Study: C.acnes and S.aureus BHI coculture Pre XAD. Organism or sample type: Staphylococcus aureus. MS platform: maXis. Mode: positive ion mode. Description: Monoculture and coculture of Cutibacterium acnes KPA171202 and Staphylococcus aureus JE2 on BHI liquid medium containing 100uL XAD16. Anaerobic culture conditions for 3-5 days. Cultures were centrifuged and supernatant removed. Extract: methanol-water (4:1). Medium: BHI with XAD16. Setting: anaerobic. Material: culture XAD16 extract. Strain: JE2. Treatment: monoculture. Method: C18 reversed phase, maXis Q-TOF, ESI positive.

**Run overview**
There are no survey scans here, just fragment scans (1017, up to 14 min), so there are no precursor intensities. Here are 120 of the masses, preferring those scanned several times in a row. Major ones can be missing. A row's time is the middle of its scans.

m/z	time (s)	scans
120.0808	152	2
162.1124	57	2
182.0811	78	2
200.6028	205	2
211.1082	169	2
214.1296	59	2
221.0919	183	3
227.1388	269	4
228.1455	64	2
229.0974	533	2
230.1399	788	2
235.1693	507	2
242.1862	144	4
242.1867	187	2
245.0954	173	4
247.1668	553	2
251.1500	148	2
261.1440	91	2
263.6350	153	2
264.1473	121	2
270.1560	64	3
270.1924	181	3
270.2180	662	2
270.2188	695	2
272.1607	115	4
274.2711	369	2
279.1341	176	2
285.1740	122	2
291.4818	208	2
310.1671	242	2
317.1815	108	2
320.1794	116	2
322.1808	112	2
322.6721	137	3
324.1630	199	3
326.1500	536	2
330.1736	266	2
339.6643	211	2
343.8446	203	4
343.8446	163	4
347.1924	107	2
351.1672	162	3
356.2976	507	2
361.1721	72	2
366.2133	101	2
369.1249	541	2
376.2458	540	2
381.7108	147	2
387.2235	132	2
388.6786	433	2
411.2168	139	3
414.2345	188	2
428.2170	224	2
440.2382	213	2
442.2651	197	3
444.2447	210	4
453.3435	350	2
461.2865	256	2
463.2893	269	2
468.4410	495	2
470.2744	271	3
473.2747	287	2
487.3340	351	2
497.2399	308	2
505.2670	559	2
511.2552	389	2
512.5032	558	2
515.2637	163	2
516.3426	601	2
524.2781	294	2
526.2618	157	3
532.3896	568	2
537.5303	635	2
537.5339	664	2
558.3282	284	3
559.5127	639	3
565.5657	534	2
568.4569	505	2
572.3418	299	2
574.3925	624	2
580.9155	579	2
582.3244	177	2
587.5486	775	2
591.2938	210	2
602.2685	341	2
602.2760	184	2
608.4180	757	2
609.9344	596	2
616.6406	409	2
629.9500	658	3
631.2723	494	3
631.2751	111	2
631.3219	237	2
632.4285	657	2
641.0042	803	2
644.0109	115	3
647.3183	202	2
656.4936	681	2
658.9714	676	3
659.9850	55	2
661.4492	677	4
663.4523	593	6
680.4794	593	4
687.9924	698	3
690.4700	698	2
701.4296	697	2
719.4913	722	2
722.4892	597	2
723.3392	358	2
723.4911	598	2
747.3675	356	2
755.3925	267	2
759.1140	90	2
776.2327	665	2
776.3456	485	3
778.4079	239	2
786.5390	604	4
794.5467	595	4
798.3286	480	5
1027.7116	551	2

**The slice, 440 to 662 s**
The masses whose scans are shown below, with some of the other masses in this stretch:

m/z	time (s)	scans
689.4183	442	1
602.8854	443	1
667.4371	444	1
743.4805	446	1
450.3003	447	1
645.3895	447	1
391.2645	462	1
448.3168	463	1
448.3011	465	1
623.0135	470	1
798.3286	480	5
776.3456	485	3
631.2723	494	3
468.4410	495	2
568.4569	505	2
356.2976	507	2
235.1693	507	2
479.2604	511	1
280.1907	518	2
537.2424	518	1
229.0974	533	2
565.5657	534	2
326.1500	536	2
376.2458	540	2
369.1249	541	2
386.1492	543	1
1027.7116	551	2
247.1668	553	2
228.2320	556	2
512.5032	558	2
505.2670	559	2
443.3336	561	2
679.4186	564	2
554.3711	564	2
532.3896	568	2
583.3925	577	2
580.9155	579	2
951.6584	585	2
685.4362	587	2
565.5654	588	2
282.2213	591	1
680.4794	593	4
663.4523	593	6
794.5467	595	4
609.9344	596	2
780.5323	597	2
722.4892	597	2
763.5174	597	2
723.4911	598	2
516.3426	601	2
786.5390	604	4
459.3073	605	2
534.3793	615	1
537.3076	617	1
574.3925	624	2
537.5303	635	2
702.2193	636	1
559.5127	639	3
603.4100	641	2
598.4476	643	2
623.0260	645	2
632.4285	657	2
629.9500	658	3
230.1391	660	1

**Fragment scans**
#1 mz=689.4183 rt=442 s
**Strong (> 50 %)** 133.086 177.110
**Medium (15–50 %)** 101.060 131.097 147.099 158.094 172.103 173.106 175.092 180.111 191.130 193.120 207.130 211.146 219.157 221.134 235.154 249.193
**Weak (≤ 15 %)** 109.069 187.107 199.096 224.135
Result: Low-mass fragments fit 133.086 C6H13O3+, 101.060 C5H9O2+. Often a marker: 133.086 (polyethylene glycol unit); isomers are possible.

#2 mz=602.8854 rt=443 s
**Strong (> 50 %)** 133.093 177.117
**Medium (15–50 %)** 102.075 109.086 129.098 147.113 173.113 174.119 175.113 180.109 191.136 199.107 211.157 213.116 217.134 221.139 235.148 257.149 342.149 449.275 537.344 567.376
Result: Low-mass fragments fit 147.113 C6H15N2O2+.

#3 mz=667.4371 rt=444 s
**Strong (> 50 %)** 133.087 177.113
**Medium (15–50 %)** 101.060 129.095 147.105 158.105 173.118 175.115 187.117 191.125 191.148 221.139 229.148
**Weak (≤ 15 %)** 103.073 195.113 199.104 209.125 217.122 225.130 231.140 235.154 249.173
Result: Low-mass fragments fit 173.118 C9H17O3+, 133.087 C6H13O3+, 101.060 C5H9O2+. Often a marker: 133.087 (polyethylene glycol unit); isomers are possible.

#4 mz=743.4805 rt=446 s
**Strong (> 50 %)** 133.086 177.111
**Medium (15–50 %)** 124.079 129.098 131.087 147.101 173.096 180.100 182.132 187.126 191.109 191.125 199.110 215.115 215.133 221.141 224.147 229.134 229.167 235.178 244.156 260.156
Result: Low-mass fragments fit 133.086 C6H13O3+. Often a marker: 133.086 (polyethylene glycol unit); isomers are possible.

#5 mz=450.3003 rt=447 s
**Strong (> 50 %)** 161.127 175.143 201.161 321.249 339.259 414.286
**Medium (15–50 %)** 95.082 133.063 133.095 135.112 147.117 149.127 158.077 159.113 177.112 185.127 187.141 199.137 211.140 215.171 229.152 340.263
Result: Low-mass fragments fit 147.117 C11H15+, 135.112 C5H15N2O2+.

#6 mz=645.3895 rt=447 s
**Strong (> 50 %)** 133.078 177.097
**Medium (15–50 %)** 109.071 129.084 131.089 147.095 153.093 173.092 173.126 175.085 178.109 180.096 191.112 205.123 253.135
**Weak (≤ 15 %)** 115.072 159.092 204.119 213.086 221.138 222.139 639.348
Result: Low-mass fragments fit 173.092 C7H13N2O3+, 159.092 C10H11N2+.

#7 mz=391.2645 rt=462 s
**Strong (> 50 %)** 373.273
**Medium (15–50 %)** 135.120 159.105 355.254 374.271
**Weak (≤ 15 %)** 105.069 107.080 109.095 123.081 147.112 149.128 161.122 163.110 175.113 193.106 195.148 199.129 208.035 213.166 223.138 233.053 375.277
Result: Low-mass fragments fit 149.128 C6H17N2O2+, 123.081 C8H11O+.

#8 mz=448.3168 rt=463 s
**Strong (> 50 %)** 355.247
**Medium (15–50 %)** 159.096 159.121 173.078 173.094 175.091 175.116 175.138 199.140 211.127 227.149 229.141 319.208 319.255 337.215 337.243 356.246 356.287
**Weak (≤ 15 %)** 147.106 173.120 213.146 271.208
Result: Tentative composition C25H42N3O4+.

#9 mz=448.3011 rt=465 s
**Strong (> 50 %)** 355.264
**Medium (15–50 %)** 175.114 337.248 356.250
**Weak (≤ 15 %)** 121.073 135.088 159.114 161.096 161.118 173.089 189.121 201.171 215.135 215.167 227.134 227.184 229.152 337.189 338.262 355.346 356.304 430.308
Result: Low-mass fragments fit 161.118 C8H17O3+.

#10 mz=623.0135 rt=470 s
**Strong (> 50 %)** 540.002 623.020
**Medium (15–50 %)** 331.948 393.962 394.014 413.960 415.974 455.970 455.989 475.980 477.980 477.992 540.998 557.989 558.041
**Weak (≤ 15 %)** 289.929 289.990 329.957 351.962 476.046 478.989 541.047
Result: Likely inorganic or metal-containing ion. Confidence 0.65.

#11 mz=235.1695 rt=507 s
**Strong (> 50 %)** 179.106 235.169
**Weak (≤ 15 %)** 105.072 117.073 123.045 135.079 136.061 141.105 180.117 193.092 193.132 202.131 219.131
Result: Likely formula C15H22O2 ([M+H]+, ion C15H23O2+). Confidence 0.93.
Structure candidates for C15H22O2 [M+H]+, most likely first: CCc1ccc(C(=O)OC(CC)C(C)C)cc1: 11%; butyl 4-tert-butylbenzoate, CCCCOC(=O)c1ccc(C(C)(C)C)cc1: 4%; heptyl 2-methylbenzoate, CCCCCCCOC(=O)c1ccccc1C: 4%; not listed: 81%
Peak formulas, by exact mass: 179.106 = C11H15O2+; 235.169 = C15H23O2+ precursor

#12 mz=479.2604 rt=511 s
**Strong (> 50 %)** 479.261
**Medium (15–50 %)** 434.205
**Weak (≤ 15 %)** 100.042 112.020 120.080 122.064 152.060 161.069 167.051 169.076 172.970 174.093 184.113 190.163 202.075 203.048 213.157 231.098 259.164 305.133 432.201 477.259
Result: Low-mass fragments fit 120.080 C8H10N+. Often a marker: 120.080 (phenylalanine immonium); isomers are possible.

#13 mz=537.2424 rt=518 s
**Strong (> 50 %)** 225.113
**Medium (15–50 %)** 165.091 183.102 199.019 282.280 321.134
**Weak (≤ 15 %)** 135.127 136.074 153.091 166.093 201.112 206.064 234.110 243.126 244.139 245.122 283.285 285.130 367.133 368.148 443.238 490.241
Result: Unassigned.

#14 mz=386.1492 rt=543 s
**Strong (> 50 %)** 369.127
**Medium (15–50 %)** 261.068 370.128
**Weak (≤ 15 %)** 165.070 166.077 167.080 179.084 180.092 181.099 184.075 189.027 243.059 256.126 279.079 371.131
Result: Likely formula C21H21O4P ([M+NH4]+, ion C21H25NO4P+). Confidence 0.93.
Structure candidates for C21H21O4P [M+NH4]+, most likely first: Tri-m-Tolyl Phosphate, Cc1cccc(OP(=O)(Oc2cccc(C)c2)Oc2cccc(C)c2)c1: 6%; Tris(4-methylphenyl) phosphate, Cc1ccc(OP(=O)(Oc2ccc(C)cc2)Oc2ccc(C)cc2)cc1: 4%; not listed: 90%
Peak formulas, by exact mass: 165.070 = C13H9+; 166.077 = C13H10+•; 181.099 = C7H18O3P+; 261.068 = C14H14O3P+; 279.079 = C14H16O4P+; 369.127 = C21H22O4P+

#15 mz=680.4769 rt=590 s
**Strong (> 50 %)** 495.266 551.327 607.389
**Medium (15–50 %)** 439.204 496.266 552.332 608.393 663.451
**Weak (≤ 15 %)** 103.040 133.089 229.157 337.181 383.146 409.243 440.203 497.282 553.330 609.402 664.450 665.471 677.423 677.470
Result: Likely Tris(2,4-di-tert-butylphenyl)phosphate, CC(C)(C)c1ccc(OP(=O)(Oc2ccc(C(C)(C)C)cc2C(C)(C)C)Oc2ccc(C(C)(C)C)cc2C(C)(C)C)c(C(C)(C)C)c1 (C42H63O4P, [M+NH4]+). Confidence 0.80.
Structure candidates for C42H63O4P [M+NH4]+, most likely first: Tris(2,4-di-tert-butylphenyl)phosphate, CC(C)(C)c1ccc(OP(=O)(Oc2ccc(C(C)(C)C)cc2C(C)(C)C)Oc2ccc(C(C)(C)C)cc2C(C)(C)C)c(C(C)(C)C)c1: 80%; not listed: 20%
Peak formulas, by exact mass: 439.204 = C26H32O4P+; 495.266 = C30H40O4P+; 497.282 = C30H42O4P+; 551.327 = C34H48O4P+; 607.389 = C38H56O4P+; 663.451 = C42H64O4P+; 664.450 = C41H63NO4P+

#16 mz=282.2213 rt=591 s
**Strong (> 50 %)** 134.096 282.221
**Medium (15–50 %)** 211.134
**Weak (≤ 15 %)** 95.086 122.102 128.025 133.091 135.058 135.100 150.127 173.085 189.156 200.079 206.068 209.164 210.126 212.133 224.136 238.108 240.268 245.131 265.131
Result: Likely formula C20H27N ([M+H]+, ion C20H28N+). A better scan would help confirm this. Confidence 0.81.
Structure candidates for C20H27N [M+H]+, most likely first: N-phenyl-4-(2,4,4-trimethylpentan-2-yl)aniline, CC(C)(C)CC(C)(C)c1ccc(Nc2ccccc2)cc1: 17%; DBDPA, CC(C)(C)c1ccc(Nc2ccc(C(C)(C)C)cc2)cc1: 13%; N-butan-2-yl-2,4,6-trimethyl-N-(4-methylphenyl)aniline, CCC(C)N(c1ccc(C)cc1)c1c(C)cc(C)cc1C: 4%; not listed: 66%
Peak formulas, by exact mass: 95.086 = C7H11+; 134.096 = C9H12N+; 150.127 = C10H16N+; 211.134 = C15H17N+•; 282.221 = C20H28N+ precursor

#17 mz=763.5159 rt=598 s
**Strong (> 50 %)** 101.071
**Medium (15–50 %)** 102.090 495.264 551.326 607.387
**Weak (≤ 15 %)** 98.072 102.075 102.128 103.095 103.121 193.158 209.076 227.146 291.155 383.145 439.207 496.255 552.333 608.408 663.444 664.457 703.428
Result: Low-mass fragments fit 102.128 C6H16N+, 101.071 C4H9N2O+.

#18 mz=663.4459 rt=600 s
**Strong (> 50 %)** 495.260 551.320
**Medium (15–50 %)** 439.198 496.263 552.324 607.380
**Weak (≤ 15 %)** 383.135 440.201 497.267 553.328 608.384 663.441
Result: Elutes with scan 15, and the two masses fit one molecule, C42H63O4P, as [M+NH4]+ there and [M+H]+ here. From this scan alone: Tentative formulas, best first: C38H63O9+, score 0.40.

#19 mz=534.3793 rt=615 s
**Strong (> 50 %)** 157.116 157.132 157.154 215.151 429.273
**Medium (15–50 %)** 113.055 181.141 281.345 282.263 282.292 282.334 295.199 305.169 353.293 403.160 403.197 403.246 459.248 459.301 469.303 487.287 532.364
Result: Tentative composition C31H52NO6+. Some main peaks are unassigned, so the spectrum may be mixed.

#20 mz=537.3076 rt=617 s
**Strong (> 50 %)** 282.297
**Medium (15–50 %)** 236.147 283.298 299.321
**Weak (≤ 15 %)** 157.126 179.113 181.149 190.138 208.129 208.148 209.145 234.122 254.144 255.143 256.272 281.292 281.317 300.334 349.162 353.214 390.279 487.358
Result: Tentative composition C31H47NaO4P+. Another ion of the same compound would help confirm this.

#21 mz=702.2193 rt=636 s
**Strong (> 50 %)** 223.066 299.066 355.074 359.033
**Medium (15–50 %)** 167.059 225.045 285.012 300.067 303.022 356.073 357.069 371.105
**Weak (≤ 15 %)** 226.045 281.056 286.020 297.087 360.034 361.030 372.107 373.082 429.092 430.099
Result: Likely siloxane background ion. Confidence 0.95.

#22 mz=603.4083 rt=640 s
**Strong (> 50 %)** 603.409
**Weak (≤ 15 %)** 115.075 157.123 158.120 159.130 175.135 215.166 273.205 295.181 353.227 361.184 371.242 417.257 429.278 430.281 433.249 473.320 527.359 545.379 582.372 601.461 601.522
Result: Tentative composition C30H60NaO10+. A better scan would help confirm this.

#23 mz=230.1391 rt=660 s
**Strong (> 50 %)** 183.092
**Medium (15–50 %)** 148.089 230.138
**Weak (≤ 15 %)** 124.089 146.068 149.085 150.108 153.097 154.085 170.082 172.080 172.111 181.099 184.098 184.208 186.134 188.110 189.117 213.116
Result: Tentative composition C12H16N5+. The call may need more than this one scan.

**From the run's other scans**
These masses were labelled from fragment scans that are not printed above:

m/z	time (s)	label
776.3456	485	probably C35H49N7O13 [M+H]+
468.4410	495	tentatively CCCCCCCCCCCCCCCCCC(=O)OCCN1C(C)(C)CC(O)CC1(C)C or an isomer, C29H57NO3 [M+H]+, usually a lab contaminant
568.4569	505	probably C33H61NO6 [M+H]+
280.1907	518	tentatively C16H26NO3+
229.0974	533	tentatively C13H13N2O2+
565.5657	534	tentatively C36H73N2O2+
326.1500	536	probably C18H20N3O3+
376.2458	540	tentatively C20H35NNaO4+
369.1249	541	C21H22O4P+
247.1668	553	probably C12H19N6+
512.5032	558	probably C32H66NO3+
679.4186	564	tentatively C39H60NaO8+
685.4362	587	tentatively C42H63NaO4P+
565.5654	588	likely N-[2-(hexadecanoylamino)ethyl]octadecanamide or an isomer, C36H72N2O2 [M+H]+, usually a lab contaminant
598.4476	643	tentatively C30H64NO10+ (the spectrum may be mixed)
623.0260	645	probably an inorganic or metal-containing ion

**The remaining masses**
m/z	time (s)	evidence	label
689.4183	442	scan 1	not assigned
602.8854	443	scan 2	not assigned
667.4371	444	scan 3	not assigned
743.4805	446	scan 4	not assigned
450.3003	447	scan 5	not assigned
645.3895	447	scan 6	not assigned
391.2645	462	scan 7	not assigned
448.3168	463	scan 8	tentatively C25H42N3O4+
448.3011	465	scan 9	not assigned
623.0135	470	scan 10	probably an inorganic or metal-containing ion
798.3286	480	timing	probably [M+Na]+ of the molecule that gives 776.3456 (C35H49N7O13)
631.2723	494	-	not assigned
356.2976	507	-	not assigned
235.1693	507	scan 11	probably C15H22O2 [M+H]+
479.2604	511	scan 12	not assigned
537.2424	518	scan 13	not assigned
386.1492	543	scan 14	probably C21H21O4P [M+NH4]+
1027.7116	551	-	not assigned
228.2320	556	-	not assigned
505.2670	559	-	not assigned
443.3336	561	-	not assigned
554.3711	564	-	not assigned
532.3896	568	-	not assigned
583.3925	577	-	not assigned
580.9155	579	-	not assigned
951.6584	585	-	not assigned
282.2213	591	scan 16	probably C20H27N [M+H]+
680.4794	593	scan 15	likely Tris(2,4-di-tert-butylphenyl)phosphate, C42H63O4P [M+NH4]+, usually a lab contaminant
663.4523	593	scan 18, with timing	probably [M+H]+ of the molecule that gives 680.4794 (likely Tris(2,4-di-tert-butylphenyl)phosphate), usually a lab contaminant
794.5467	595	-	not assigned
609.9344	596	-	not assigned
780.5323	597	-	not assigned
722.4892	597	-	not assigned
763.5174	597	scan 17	not assigned
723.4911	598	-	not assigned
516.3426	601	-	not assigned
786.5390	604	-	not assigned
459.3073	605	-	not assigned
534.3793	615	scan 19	tentatively C31H52NO6+ (the spectrum may be mixed)
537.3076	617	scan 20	tentatively C31H47NaO4P+
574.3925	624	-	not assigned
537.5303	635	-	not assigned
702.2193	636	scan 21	probably a siloxane background ion
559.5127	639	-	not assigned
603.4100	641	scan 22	tentatively C30H60NaO10+
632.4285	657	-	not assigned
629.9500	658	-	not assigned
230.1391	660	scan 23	tentatively C12H16N5+

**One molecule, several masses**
- At 485 s, 2 masses probably come from one molecule, C35H49N7O13: 776.3456 [M+H]+ and 798.3286 [M+Na]+.
- At 593 s, 2 masses probably come from one molecule, likely Tris(2,4-di-tert-butylphenyl)phosphate (C42H63O4P), usually a lab contaminant: 680.4794 [M+NH4]+ and 663.4523 [M+H]+.